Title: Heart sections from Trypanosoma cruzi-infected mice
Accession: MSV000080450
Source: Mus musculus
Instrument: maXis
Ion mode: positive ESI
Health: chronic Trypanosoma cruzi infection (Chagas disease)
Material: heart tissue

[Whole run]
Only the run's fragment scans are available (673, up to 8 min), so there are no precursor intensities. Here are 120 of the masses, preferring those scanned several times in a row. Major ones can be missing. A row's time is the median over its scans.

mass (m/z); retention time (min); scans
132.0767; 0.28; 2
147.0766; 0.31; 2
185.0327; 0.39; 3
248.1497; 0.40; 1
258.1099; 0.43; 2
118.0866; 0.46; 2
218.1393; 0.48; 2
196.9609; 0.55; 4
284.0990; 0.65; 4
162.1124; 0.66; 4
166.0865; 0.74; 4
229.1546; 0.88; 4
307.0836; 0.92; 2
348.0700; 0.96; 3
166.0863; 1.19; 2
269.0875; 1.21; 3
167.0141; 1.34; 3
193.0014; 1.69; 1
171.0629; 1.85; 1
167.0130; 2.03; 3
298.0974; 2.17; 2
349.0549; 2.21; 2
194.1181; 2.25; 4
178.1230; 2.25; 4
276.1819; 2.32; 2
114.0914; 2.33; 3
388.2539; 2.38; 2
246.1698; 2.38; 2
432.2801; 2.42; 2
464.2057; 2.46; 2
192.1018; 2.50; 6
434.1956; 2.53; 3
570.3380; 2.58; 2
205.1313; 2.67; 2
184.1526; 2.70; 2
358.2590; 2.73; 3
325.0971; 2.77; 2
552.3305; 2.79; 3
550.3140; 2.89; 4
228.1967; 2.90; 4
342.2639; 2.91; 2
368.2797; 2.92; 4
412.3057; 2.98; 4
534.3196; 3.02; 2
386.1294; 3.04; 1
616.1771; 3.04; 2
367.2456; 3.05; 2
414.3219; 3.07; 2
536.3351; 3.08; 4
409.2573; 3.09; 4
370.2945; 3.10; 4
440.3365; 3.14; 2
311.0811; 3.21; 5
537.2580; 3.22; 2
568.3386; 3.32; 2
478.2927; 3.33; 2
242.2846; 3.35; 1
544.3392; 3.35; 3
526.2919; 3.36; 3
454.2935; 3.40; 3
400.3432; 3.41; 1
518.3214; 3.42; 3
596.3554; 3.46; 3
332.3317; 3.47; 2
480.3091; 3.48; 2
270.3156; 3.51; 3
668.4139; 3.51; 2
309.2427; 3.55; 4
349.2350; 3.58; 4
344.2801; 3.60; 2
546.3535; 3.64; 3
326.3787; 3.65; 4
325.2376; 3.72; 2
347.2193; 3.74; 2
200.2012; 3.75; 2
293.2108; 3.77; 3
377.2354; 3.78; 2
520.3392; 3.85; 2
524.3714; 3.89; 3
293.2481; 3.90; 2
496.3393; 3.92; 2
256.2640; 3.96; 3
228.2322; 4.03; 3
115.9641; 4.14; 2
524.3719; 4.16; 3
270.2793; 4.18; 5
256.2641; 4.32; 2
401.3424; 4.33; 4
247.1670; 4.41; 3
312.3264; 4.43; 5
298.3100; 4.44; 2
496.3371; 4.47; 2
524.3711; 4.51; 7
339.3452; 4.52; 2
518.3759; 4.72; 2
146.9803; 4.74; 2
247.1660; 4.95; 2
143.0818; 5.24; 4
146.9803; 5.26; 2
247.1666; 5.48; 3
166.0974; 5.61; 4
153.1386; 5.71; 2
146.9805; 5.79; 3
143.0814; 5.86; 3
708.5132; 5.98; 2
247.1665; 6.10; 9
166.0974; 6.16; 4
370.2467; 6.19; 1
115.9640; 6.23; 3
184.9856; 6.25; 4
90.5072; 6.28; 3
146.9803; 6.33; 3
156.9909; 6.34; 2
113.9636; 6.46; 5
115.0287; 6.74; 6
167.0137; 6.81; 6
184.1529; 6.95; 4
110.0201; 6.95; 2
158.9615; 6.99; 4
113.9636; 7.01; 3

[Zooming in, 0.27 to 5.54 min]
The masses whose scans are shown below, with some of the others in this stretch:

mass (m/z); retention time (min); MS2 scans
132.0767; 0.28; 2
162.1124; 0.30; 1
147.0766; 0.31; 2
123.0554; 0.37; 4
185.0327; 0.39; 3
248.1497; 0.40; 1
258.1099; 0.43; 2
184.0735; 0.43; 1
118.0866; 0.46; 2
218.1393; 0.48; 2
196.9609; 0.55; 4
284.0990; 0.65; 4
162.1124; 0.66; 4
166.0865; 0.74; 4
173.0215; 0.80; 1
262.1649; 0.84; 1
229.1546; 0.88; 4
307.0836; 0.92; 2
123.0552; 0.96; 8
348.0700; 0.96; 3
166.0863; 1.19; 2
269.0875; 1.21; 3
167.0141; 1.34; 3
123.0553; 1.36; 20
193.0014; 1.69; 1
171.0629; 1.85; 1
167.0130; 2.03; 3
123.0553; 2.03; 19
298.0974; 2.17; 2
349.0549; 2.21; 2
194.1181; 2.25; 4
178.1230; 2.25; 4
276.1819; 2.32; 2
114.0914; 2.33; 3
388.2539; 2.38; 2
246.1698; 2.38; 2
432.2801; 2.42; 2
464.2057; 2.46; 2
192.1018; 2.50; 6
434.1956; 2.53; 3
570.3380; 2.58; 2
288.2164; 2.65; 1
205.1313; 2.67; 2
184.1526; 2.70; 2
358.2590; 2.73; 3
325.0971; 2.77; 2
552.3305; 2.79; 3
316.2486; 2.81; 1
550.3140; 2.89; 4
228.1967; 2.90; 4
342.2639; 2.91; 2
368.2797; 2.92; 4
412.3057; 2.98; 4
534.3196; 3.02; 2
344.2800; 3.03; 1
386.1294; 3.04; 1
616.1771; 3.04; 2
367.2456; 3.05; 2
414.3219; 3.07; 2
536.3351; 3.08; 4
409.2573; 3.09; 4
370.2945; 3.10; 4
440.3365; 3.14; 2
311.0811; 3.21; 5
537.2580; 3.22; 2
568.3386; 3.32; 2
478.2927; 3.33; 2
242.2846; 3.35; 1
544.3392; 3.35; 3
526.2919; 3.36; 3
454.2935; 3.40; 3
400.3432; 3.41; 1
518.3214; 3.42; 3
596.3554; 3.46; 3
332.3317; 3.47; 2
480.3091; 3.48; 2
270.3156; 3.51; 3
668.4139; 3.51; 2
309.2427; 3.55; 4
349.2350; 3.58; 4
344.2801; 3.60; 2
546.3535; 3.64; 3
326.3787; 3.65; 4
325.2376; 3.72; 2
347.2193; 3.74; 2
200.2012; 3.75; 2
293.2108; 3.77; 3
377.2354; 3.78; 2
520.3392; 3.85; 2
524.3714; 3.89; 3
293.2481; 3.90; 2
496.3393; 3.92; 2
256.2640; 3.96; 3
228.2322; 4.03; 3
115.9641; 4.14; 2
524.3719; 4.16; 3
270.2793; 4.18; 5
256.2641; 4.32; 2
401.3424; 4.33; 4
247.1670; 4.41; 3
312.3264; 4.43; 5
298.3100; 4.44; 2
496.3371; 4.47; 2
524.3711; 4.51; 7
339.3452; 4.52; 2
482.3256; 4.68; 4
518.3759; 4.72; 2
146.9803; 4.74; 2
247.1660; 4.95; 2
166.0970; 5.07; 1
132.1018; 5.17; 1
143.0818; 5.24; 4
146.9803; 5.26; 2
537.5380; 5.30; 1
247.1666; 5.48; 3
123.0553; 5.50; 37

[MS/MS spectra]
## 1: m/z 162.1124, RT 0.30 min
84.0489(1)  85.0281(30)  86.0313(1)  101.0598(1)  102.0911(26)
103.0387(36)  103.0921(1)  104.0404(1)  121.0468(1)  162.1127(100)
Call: The ion is C7H16NO3+.
Assigned peaks: 85.0281: C4H5O2+ | 102.0911: C5H12NO+ loss of C2H4O2 | 103.0387: C4H7O3+ loss of C3H9N | 162.1127: precursor

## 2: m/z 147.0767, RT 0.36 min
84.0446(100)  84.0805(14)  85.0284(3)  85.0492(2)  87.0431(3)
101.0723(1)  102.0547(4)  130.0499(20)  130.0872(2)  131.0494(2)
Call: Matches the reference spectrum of Glutamine. Formula C5H10N2O3, ion [M+H]+, structure N=C(O)CCC(N)C(=O)O. (Organic acids and derivatives > Carboxylic acids and derivatives).
Assigned peaks: 84.0446: C4H6NO+ loss of CH5NO2 | 85.0284: C4H5O2+ loss of CH6N2O | 101.0723: C4H9N2O+ loss of CH2O2 | 102.0547: C4H8NO2+ loss of CH3NO | 130.0499: C5H8NO3+ loss of NH3

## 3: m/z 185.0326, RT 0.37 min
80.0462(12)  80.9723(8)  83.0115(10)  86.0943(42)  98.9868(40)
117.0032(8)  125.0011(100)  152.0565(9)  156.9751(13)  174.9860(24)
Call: Appears at about the same time as scan 2, and the two masses fit one molecule, C5H10N2O3, as [M+H]+ there and [M+K]+ here. So this ion is probably C5H10KN2O3+.

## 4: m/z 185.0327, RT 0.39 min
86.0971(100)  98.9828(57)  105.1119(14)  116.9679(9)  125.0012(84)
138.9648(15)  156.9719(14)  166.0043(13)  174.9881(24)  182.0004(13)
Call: Appears at about the same time as scan 2, and together they fit one molecule, C5H10N2O3, as [M+H]+ there and [M+K]+ here. That would make the ion C5H10KN2O3+.

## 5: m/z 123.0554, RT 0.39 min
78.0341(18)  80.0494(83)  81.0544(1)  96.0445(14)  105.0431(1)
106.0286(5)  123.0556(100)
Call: The ion is C6H7N2O+. Likely class: Pyridines and derivatives.
Assigned peaks: 78.0341: C5H4N+ loss of CH3NO | 80.0494: C5H6N+ loss of HNCO | 96.0445: C5H6NO+ loss of HCN | 106.0286: C6H4NO+ loss of NH3 | 123.0556: precursor

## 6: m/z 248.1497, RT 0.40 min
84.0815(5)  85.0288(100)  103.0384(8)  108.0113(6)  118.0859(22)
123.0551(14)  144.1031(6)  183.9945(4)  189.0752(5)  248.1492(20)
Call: Fragments are those of a acylcarnitine. Mass fits CAR 4:0;O, C11H21NO5, as [M+H]+.
Assigned peaks: 84.0815: C5H10N+ loss of C6H12O5 | 85.0288: C4H5O2+ loss of C7H17NO3 | 103.0384: C4H7O3+ loss of C7H15NO2 | 118.0859: C5H12NO2+ loss of C6H10O3 | 144.1031: C7H14NO2+ loss of C4H8O3 | 189.0752: C8H13O5+ loss of C3H9N | 248.1492: precursor

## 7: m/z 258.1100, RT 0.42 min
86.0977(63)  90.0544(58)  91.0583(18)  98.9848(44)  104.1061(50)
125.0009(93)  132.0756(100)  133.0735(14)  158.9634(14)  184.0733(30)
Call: The ion is C8H21NO6P+. Likely class: Glycerophospholipids.
Assigned peaks: 86.0977: C5H12N+ loss of C3H9O6P | 90.0544: C3H8NO2+ loss of C5H13O4P | 98.9848: H4O4P+ loss of C8H17NO2 | 104.1061: C5H14NO+ loss of C3H7O5P | 125.0009: C2H6O4P+ loss of C6H15NO2 | 184.0733: C5H15NO4P+ loss of C3H6O2

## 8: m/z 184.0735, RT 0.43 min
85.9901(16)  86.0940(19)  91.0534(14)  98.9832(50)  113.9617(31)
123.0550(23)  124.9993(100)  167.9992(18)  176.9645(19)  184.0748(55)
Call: The ion is C5H15NO4P+. Possibly formed in the source.
Assigned peaks: 98.9832: H4O4P+ loss of C5H11N | 124.9993: C2H6O4P+ loss of C3H9N | 184.0748: precursor

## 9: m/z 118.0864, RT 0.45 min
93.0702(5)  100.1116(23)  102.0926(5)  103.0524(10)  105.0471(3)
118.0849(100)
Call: Tentative composition C5H12NO2+.

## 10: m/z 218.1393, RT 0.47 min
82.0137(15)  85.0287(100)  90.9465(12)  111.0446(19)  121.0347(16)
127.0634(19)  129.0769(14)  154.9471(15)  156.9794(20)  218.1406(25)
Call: The ion is C10H20NO4+.
Assigned peaks: 85.0287: C4H5O2+ loss of C6H15NO2 | 111.0446: C6H7O2+ | 218.1406: precursor

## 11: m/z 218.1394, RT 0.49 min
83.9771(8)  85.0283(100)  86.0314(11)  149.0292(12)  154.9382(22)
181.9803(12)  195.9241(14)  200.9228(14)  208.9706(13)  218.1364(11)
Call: Tentative composition C10H20NO4+.
Assigned peaks: 85.0283: C4H5O2+ loss of C6H15NO2 | 218.1364: precursor

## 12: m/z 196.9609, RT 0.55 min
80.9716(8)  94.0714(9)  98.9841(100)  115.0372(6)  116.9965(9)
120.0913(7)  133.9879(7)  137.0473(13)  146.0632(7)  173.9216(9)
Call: Likely inorganic or metal-containing ion.

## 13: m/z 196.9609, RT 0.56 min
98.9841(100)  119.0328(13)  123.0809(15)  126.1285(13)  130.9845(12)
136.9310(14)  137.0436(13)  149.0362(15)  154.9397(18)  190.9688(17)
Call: Likely inorganic or metal-containing ion. This scan alone may not settle the call.

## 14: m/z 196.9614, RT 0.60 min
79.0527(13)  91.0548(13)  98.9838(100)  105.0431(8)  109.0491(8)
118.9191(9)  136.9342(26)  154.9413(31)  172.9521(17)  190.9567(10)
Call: Likely inorganic or metal-containing ion.

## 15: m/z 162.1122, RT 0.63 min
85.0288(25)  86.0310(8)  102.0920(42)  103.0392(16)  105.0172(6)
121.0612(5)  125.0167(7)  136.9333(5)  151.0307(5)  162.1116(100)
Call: The ion is C7H16NO3+. Likely class: Organonitrogen compounds. This scan alone may not settle the call.
Assigned peaks: 85.0288: C4H5O2+ | 102.0920: C5H12NO+ loss of C2H4O2 | 103.0392: C4H7O3+ loss of C3H9N | 162.1116: precursor

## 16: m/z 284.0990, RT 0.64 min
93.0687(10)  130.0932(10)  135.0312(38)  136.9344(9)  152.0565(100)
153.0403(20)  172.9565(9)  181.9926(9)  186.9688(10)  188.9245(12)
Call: Ion C10H14N5O5+, likely [M+H]+ of C10H13N5O5; structure open.
Chance of each structure for C10H13N5O5 [M+H]+: Guanosine, Nc1nc2c(ncn2C2OC(CO)C(O)C2O)c(=O)[nH]1, p=0.26 | 7-beta-Ribofuranosylguanine, Nc1nc2ncn(C3OC(CO)C(O)C3O)c2c(=O)[nH]1, p=0.03 | none of these, p=0.71
Assigned peaks: 93.0687: C7H9+ loss of C3H5N5O5 | 152.0565: C5H6N5O+ loss of C5H8O4 | 153.0403: C5H5N4O2+ loss of C5H9NO3

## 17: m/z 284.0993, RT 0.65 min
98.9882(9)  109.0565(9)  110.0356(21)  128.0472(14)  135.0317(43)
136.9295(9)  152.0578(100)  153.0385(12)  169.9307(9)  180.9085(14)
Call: Ion C10H14N5O5+, likely [M+H]+ of C10H13N5O5; structure open. Likely class: Purine nucleosides.
Chance of each structure for C10H13N5O5 [M+H]+: Guanosine, Nc1nc2c(ncn2C2OC(CO)C(O)C2O)c(=O)[nH]1, p=0.35 | none of these, p=0.65
Assigned peaks: 110.0356: C4H4N3O+ loss of C6H10N2O4

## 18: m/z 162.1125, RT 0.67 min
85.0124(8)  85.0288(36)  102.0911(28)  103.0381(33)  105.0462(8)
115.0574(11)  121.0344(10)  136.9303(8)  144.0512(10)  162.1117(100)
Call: The ion is C7H16NO3+. This scan alone may not settle the call.
Assigned peaks: 85.0288: C4H5O2+ | 102.0911: C5H12NO+ loss of C2H4O2 | 103.0381: C4H7O3+ loss of C3H9N | 162.1117: precursor

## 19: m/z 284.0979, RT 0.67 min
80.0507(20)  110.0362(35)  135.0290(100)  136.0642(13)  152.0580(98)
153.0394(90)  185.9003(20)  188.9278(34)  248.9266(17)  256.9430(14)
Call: Ion C10H14N5O5+, likely [M+H]+ of C10H13N5O5; structure open. Likely class: Purine nucleosides.
Chance of each structure for C10H13N5O5 [M+H]+: Guanosine, Nc1nc2c(ncn2C2OC(CO)C(O)C2O)c(=O)[nH]1, p=0.35 | none of these, p=0.65
Assigned peaks: 80.0507: C5H6N+ | 153.0394: C5H5N4O2+ loss of C5H9NO3

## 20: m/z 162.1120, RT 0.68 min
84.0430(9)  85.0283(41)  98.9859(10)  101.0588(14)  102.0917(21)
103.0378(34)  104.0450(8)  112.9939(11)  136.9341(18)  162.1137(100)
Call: The ion is C7H16NO3+.
Assigned peaks: 84.0430: C4H6NO+ | 85.0283: C4H5O2+ | 101.0588: C5H9O2+ loss of C2H7NO | 102.0917: C5H12NO+ loss of C2H4O2 | 103.0378: C4H7O3+ loss of C3H9N | 162.1137: precursor

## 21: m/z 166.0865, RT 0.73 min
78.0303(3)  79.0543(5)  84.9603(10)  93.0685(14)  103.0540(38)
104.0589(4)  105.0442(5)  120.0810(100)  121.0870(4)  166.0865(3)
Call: Level 2: Phenylalanine | C9H11NO2 | [M+H]+ | NC(Cc1ccccc1)C(=O)O. Compound class: Carboxylic acids and derivatives.
Assigned peaks: 79.0543: C6H7+ (piece *c1ccccc1) | 93.0685: C7H9+ (piece *Cc1ccccc1) | 103.0540: C8H7+ loss of CH5NO2 | 120.0810: C8H10N+ phenylalanine immonium | 166.0865: precursor

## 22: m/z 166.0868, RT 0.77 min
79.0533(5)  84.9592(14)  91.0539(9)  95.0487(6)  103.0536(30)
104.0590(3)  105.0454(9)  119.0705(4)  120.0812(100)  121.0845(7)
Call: [M+H]+ of C9H11NO2; best candidate, uncertain: Phenylalanine, NC(Cc1ccccc1)C(=O)O. This scan alone may not settle the call.
Chance of each structure for C9H11NO2 [M+H]+: Phenylalanine, NC(Cc1ccccc1)C(=O)O, p=0.67 | none of these, p=0.33
Assigned peaks: 79.0533: C6H7+ loss of C3H5NO2 | 91.0539: C7H7+ loss of C2H5NO2 | 95.0487: C6H7O+ loss of C3H5NO | 103.0536: C8H7+ loss of CH5NO2 | 120.0812: C8H10N+ loss of CH2O2

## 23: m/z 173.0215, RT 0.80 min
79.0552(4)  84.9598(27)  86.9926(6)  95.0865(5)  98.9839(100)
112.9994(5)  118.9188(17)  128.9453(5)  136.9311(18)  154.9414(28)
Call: Ion C3H10O6P+, likely [M+H]+ of C3H9O6P; structure open.
Chance of each structure for C3H9O6P [M+H]+: Glycerol 3-phosphate, O=P(O)(O)OCC(O)CO, p=0.22 | Glycerol 2-phosphate, O=P(O)(O)OC(CO)CO, p=0.11 | 1,1-dihydroxypropan-2-yl dihydrogen phosphate, CC(OP(=O)(O)O)C(O)O, p=0.06 | none of these, p=0.61
Assigned peaks: 98.9839: H4O4P+ loss of C3H6O2 | 112.9994: CH6O4P+ loss of C2H4O2

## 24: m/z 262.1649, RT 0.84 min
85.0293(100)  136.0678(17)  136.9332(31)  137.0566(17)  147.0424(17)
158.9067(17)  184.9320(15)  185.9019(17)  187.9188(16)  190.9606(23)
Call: Lipid: CAR 5:0;O (C12H23NO5, [M+H]+).
Assigned peaks: 85.0293: C4H5O2+ loss of C8H19NO3

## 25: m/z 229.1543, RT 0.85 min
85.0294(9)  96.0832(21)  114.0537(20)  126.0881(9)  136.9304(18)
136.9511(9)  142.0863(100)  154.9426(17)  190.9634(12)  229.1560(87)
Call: [M]+ of C11H21N2O3; best candidate, uncertain: Tmap, CC(C(=O)N1CCCC1C(=O)[O-])[N+](C)(C)C. This scan alone may not settle the call.
Chance of each structure for C11H20N2O3 [M]+: Tmap, CC(C(=O)N1CCCC1C(=O)[O-])[N+](C)(C)C, p=0.63 | none of these, p=0.37
Assigned peaks: 85.0294: C4H5O2+ loss of C7H16N2O | 114.0537: C5H8NO2+ loss of C6H13NO | 142.0863: C7H12NO2+ loss of C4H9NO | 229.1560: precursor

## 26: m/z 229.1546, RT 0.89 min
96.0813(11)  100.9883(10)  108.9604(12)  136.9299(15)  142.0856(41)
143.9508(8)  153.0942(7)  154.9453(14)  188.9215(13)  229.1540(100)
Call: Tentative composition C11H21N2O3+. This scan alone may not settle the call.

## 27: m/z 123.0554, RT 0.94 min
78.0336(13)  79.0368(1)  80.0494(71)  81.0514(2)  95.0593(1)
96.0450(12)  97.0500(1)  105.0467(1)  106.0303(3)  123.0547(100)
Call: The ion is C6H7N2O+. Likely class: Pyridines and derivatives.
Assigned peaks: 78.0336: C5H4N+ loss of CH3NO | 80.0494: C5H6N+ loss of HNCO | 96.0450: C5H6NO+ loss of HCN | 106.0303: C6H4NO+ loss of NH3 | 123.0547: precursor

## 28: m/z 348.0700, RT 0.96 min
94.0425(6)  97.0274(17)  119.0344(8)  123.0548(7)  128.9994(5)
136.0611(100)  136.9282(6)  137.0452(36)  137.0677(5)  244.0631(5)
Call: Level 3: C10H14N5O7P | [M+H]+ | adenosine 5'-monophosphate or isomer | Nc1ncnc2c1ncn2C1OC(COP(=O)(O)O)C(O)C1O. Class: Purine nucleotides.
Assigned peaks: 97.0274: C5H5O2+

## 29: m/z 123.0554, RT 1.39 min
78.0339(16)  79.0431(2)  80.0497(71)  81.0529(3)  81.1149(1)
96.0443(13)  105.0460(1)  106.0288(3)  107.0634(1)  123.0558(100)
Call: [M+H]+ of C6H6N2O: Nicotinamide, NC(=O)c1cccnc1. Likely class: Pyridines and derivatives.
Chance of each structure for C6H6N2O [M+H]+: Nicotinamide, NC(=O)c1cccnc1, p=0.91 | none of these, p=0.09
Assigned peaks: 78.0339: C5H4N+ loss of CH3NO | 80.0497: C5H6N+ loss of HNCO | 96.0443: C5H6NO+ loss of HCN | 106.0288: C6H4NO+ loss of NH3 | 123.0558: precursor

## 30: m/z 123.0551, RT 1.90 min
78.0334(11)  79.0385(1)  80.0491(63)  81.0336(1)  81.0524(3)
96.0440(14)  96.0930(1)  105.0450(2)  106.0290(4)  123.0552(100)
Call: [M+H]+ of C6H6N2O: Nicotinamide, NC(=O)c1cccnc1. Likely class: Pyridines and derivatives.
Chance of each structure for C6H6N2O [M+H]+: Nicotinamide, NC(=O)c1cccnc1, p=0.91 | none of these, p=0.09
Assigned peaks: 78.0334: C5H4N+ loss of CH3NO | 80.0491: C5H6N+ loss of HNCO | 96.0440: C5H6NO+ loss of HCN | 106.0290: C6H4NO+ loss of NH3 | 123.0552: precursor

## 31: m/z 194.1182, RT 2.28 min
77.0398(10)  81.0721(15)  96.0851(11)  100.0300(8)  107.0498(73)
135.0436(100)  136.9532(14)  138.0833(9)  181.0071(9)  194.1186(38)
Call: The ion is C11H16NO2+.
Assigned peaks: 77.0398: C6H5+ loss of C5H11NO2 | 107.0498: C7H7O+ loss of C4H9NO | 135.0436: C8H7O2+ loss of C3H9N | 194.1186: precursor

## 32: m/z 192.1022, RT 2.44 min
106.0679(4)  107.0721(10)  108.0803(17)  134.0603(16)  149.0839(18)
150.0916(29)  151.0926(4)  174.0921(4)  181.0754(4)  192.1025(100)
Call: The ion is C11H14NO2+. Likely class: Pyridines and derivatives.
Assigned peaks: 108.0803: C7H10N+ loss of C4H4O2 | 134.0603: C8H8NO+ loss of C3H6O | 150.0916: C9H12NO+ loss of C2H2O | 174.0921: C11H12NO+ loss of H2O | 192.1025: precursor

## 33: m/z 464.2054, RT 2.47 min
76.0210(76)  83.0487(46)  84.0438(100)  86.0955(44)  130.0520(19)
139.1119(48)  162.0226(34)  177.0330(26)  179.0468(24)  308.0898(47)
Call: Ion C19H34N3O8S+, likely [M+H]+ of C19H33N3O8S; structure open.
Assigned peaks: 76.0210: C2H6NS+ | 83.0487: C5H7O+ | 84.0438: C4H6NO+ | 86.0955: C5H12N+ | 139.1119: C9H15O+ | 162.0226: C5H8NO3S+ | 308.0898: C10H18N3O6S+ loss of C9H16O2

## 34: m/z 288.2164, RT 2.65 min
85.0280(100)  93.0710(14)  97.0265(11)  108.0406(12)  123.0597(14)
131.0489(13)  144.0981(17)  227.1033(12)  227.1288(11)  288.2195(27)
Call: The ion is C15H30NO4+. Likely class: Fatty Acyls.
Assigned peaks: 85.0280: C4H5O2+ | 93.0710: C7H9+ | 131.0489: C9H7O+ | 288.2195: precursor

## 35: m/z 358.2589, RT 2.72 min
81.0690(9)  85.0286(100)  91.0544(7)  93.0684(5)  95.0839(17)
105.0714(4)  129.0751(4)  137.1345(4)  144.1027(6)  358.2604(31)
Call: Fragments are those of a acylcarnitine. Mass fits CAR 12:1;O, C19H35NO5, as [M+H]+.
Assigned peaks: 81.0690: C6H9+ | 85.0286: C4H5O2+ | 91.0544: C7H7+ | 93.0684: C7H9+ | 95.0839: C7H11+ | 105.0714: C8H9+ | 144.1027: C7H14NO2+ | 358.2604: precursor

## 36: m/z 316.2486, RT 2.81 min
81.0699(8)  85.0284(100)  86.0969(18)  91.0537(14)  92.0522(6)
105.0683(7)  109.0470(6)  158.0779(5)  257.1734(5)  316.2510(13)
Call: Lipid: CAR 10:0 (C17H33NO4, [M+H]+).
Assigned peaks: 81.0699: C6H9+ | 85.0284: C4H5O2+ | 86.0969: C5H12N+ | 91.0537: C7H7+ | 105.0683: C8H9+ | 257.1734: C14H25O4+ loss of C3H9N | 316.2510: precursor

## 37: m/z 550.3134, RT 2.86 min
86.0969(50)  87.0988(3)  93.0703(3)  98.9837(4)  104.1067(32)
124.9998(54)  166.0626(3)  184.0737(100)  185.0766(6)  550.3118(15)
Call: The ion is C26H49NO9P+.
Assigned peaks: 86.0969: C5H12N+ | 98.9837: H4O4P+ | 104.1067: C5H14NO+ | 124.9998: C2H6O4P+ | 184.0737: C5H15NO4P+ | 550.3118: precursor

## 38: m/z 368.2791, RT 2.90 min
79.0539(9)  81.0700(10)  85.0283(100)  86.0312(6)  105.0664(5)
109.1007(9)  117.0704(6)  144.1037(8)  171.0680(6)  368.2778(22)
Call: The ion is C21H38NO4+. Likely class: Fatty Acyls.
Assigned peaks: 79.0539: C6H7+ | 81.0700: C6H9+ | 85.0283: C4H5O2+ | 109.1007: C8H13+ | 117.0704: C9H9+ | 368.2778: precursor

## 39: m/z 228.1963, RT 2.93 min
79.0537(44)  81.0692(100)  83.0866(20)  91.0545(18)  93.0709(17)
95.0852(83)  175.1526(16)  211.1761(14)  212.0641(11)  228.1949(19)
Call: The ion is C13H26NO2+.
Assigned peaks: 79.0537: C6H7+ | 81.0692: C6H9+ loss of C7H17NO2 | 83.0866: C6H11+ loss of C7H15NO2 | 91.0545: C7H7+ | 93.0709: C7H9+ | 95.0852: C7H11+ loss of C6H15NO2 | 228.1949: precursor

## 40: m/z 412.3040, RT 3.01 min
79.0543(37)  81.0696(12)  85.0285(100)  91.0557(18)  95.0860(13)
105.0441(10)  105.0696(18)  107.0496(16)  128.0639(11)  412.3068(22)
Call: [M+H]+ of CAR 16:2;O, C23H41NO5 (rule-based lipid annotation).
Assigned peaks: 79.0543: C6H7+ | 81.0696: C6H9+ | 85.0285: C4H5O2+ | 91.0557: C7H7+ | 95.0860: C7H11+ | 105.0696: C8H9+ | 107.0496: C7H7O+ | 412.3068: precursor

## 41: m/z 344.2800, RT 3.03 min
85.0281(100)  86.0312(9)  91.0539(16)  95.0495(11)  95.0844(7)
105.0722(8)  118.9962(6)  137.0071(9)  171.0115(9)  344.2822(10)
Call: The ion is C19H38NO4+. Likely class: Fatty Acyls.
Assigned peaks: 85.0281: C4H5O2+ | 91.0539: C7H7+ | 95.0495: C6H7O+ | 95.0844: C7H11+ | 344.2822: precursor

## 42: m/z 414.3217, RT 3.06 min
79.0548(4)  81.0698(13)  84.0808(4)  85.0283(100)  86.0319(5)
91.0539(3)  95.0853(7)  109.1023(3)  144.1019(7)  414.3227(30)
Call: [M+H]+ of CAR 16:1;O, C23H43NO5 (rule-based lipid annotation). Only the carbons, unsaturation and extra oxygens of the chain are known.
Assigned peaks: 81.0698: C6H9+ | 85.0283: C4H5O2+ | 95.0853: C7H11+ | 144.1019: C7H14NO2+ | 414.3227: precursor

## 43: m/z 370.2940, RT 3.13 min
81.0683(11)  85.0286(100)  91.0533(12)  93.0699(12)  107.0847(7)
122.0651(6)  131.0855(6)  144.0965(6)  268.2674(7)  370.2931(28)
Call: The ion is C21H40NO4+. Likely class: Fatty Acyls.
Assigned peaks: 81.0683: C6H9+ | 85.0286: C4H5O2+ | 91.0533: C7H7+ | 93.0699: C7H9+ | 107.0847: C8H11+ | 131.0855: C10H11+ | 370.2931: precursor

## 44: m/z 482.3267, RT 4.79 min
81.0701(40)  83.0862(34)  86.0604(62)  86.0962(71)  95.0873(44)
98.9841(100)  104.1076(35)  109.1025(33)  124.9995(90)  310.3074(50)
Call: Low-mass fragments fit 109.1025 C8H13+, 104.1076 C5H14NO+, 86.0962 C5H12N+, 86.0604 C4H8NO+, 83.0862 C6H11+, 81.0701 C6H9+. Commonly read as 104.1076 (choline), 86.0962 (leucine or isoleucine immonium), though other structures fit. Ranked ion formulas (unconfirmed): C23H49NO7P+ 0.22.

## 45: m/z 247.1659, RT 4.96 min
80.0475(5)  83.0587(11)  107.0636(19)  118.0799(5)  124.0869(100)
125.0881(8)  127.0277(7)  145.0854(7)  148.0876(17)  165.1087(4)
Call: Tentative composition C12H19N6+.
Assigned peaks: 83.0587: C4H7N2+ loss of C8H12N4 | 124.0869: C6H10N3+ loss of C6H9N3 | 148.0876: C8H10N3+ loss of C4H9N3

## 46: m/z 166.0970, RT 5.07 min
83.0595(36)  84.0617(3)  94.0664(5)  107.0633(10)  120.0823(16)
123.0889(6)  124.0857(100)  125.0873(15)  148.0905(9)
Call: Ion C8H12N3O+, likely [M+H]+ of C8H11N3O; structure open.
Chance of each structure for C8H11N3O [M+H]+: N-(2,5-dimethylpyrimidin-4-yl)acetamide, CC(=O)Nc1nc(C)ncc1C (in silico), p=0.09 | CC(=O)Nc1cnc(C)nc1C (in silico), p=0.04 | CC(=O)Nc1nc(C)cnc1C (in silico), p=0.04 | none of these, p=0.83
Assigned peaks: 83.0595: C4H7N2+ loss of C4H5NO | 94.0664: C6H8N+ loss of C2H4N2O | 124.0857: C6H10N3+ loss of C2H2O

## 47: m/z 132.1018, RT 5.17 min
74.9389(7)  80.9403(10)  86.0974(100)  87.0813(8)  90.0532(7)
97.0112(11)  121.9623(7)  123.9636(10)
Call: Tentatively Leucine, CC(C)CC(N)C(=O)O or a related isomer (C6H13NO2, [M+H]+). Likely class: Carboxylic acids and derivatives.
Assigned peaks: 86.0974: C5H12N+ loss of CH2O2 | 87.0813: C5H11O+ loss of CH3NO

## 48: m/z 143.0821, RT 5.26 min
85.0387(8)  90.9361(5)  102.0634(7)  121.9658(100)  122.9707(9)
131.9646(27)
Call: Likely inorganic or metal-containing ion.

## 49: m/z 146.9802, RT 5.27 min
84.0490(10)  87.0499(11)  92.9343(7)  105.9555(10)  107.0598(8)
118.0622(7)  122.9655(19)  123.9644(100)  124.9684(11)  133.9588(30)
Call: Likely inorganic or metal-containing ion.

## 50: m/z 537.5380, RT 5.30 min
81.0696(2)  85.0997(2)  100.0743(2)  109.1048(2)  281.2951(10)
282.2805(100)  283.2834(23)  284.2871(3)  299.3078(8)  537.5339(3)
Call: Tentatively N-[2-(hexadecanoylamino)ethyl]hexadecanamide, CCCCCCCCCCCCCCCC(=O)NCCNC(=O)CCCCCCCCCCCCCCC or a related isomer (C34H68N2O2, [M+H]+). Likely class: Fatty Acyls.
Assigned peaks: 281.2951: C18H37N2+ | 282.2805: C18H36NO+ | 299.3078: C18H39N2O+ | 537.5339: precursor

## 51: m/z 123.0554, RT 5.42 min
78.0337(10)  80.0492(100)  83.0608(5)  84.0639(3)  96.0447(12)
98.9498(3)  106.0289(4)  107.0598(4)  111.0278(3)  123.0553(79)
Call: [M+H]+ of C6H6N2O, probably Nicotinamide, NC(=O)c1cccnc1. Likely class: Pyridines and derivatives.
Chance of each structure for C6H6N2O [M+H]+: Nicotinamide, NC(=O)c1cccnc1, p=0.89 | none of these, p=0.11
Assigned peaks: 78.0337: C5H4N+ loss of CH3NO | 80.0492: C5H6N+ loss of HNCO | 96.0447: C5H6NO+ loss of HCN | 106.0289: C6H4NO+ loss of NH3 | 123.0553: precursor

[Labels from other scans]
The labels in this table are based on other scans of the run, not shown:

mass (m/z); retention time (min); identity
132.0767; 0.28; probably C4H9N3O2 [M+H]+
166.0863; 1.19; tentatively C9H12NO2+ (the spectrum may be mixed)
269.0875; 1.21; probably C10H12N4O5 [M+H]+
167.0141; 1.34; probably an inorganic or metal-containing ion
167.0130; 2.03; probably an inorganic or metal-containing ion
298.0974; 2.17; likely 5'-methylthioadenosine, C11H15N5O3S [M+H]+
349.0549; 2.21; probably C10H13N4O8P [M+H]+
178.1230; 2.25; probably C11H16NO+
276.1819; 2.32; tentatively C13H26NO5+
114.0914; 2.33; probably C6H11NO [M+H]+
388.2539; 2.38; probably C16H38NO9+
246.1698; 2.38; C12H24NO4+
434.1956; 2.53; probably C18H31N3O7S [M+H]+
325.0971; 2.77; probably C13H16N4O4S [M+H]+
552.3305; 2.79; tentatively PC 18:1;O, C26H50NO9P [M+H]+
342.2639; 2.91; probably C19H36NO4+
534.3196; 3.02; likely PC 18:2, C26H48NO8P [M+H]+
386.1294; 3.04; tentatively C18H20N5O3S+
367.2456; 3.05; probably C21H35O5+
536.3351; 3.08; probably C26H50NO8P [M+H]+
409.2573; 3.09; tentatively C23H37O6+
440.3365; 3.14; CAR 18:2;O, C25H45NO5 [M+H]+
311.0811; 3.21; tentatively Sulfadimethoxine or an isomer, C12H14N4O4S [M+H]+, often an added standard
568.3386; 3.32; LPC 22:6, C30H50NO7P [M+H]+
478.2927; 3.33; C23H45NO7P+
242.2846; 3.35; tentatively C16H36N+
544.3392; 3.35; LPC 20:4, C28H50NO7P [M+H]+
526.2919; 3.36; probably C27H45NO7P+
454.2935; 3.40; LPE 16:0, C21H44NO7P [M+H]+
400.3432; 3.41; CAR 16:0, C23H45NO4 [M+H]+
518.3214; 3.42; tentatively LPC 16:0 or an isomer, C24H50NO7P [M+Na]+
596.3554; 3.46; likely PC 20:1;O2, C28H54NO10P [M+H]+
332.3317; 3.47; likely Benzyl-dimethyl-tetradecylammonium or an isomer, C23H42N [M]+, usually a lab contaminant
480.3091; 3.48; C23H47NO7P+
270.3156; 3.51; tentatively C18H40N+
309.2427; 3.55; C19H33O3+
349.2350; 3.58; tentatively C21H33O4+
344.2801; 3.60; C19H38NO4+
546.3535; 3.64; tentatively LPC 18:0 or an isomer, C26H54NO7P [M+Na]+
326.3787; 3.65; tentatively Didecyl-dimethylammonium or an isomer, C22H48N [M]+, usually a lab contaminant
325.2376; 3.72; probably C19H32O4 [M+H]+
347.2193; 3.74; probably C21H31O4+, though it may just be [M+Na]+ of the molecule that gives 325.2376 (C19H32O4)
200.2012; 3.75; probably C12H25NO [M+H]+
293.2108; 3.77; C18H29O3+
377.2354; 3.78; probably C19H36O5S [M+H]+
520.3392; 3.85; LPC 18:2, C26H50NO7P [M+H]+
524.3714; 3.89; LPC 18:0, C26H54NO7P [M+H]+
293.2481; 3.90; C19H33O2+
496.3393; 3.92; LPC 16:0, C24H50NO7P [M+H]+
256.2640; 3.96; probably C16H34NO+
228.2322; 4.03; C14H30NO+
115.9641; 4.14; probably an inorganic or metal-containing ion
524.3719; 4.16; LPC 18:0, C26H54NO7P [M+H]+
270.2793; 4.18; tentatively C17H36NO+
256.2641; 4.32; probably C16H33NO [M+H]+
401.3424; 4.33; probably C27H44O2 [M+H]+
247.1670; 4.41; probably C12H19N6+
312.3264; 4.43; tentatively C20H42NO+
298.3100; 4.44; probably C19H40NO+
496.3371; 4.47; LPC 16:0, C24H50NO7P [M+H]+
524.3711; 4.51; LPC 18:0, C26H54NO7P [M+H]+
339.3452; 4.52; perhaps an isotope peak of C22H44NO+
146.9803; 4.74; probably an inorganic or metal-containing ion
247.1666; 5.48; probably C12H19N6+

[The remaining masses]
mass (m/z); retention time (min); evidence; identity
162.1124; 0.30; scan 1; C7H16NO3+
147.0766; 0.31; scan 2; putatively Glutamine, C5H10N2O3 [M+H]+
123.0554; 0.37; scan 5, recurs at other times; C6H7N2O+ (perhaps background, or a peak's tail)
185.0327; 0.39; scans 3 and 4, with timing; probably [M+K]+ of the molecule that gives 147.0766 (putatively Glutamine)
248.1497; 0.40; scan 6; CAR 4:0;O, C11H21NO5 [M+H]+
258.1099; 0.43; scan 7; C8H21NO6P+
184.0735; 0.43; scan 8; C5H15NO4P+
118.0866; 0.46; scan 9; tentatively C5H12NO2+
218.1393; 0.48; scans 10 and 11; C10H20NO4+
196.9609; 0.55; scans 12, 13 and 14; probably an inorganic or metal-containing ion
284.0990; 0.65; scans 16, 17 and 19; probably C10H13N5O5 [M+H]+
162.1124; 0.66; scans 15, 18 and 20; probably C7H16NO3+
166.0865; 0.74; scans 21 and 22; putatively Phenylalanine, C9H11NO2 [M+H]+
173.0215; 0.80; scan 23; probably C3H9O6P [M+H]+
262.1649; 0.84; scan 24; CAR 5:0;O, C12H23NO5 [M+H]+
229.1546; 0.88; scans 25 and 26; tentatively Tmap, C11H21N2O3 [M]+
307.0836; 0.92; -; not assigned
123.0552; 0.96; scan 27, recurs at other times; C6H7N2O+ (perhaps background, or a peak's tail)
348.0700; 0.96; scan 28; tentatively adenosine 5'-monophosphate or an isomer, C10H14N5O7P [M+H]+
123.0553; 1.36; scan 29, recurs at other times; Nicotinamide, C6H6N2O [M+H]+ (perhaps background, or a peak's tail)
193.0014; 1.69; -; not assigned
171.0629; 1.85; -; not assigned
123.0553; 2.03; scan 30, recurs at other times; Nicotinamide, C6H6N2O [M+H]+ (perhaps background, or a peak's tail)
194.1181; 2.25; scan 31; C11H16NO2+
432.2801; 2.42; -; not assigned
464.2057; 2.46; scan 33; probably C19H33N3O8S [M+H]+
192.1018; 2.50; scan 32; C11H14NO2+
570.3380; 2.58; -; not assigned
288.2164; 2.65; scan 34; C15H30NO4+
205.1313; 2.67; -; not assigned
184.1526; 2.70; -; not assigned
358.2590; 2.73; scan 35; CAR 12:1;O, C19H35NO5 [M+H]+
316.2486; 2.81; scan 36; CAR 10:0, C17H33NO4 [M+H]+
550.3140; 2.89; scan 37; C26H49NO9P+
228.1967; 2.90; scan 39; C13H26NO2+
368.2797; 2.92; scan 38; C21H38NO4+
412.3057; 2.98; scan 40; CAR 16:2;O, C23H41NO5 [M+H]+
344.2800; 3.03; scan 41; C19H38NO4+
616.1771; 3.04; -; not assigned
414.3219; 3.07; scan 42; CAR 16:1;O, C23H43NO5 [M+H]+
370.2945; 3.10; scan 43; C21H40NO4+
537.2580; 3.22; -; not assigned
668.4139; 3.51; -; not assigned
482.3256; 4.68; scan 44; not assigned
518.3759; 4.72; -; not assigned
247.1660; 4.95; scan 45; tentatively C12H19N6+
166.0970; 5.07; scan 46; probably C8H11N3O [M+H]+
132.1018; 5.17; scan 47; tentatively Leucine or an isomer, C6H13NO2 [M+H]+
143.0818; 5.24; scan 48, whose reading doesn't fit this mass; not assigned
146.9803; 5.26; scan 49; probably an inorganic or metal-containing ion
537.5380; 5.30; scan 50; tentatively N-[2-(hexadecanoylamino)ethyl]hexadecanamide or an isomer, C34H68N2O2 [M+H]+, usually a lab contaminant
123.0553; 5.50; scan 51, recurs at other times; likely Nicotinamide, C6H6N2O [M+H]+ (perhaps background, or a peak's tail)

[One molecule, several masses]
- At 0.31 min, 2 masses probably come from one molecule, putatively Glutamine (C5H10N2O3): 147.0766 [M+H]+ and 185.0327 [M+K]+.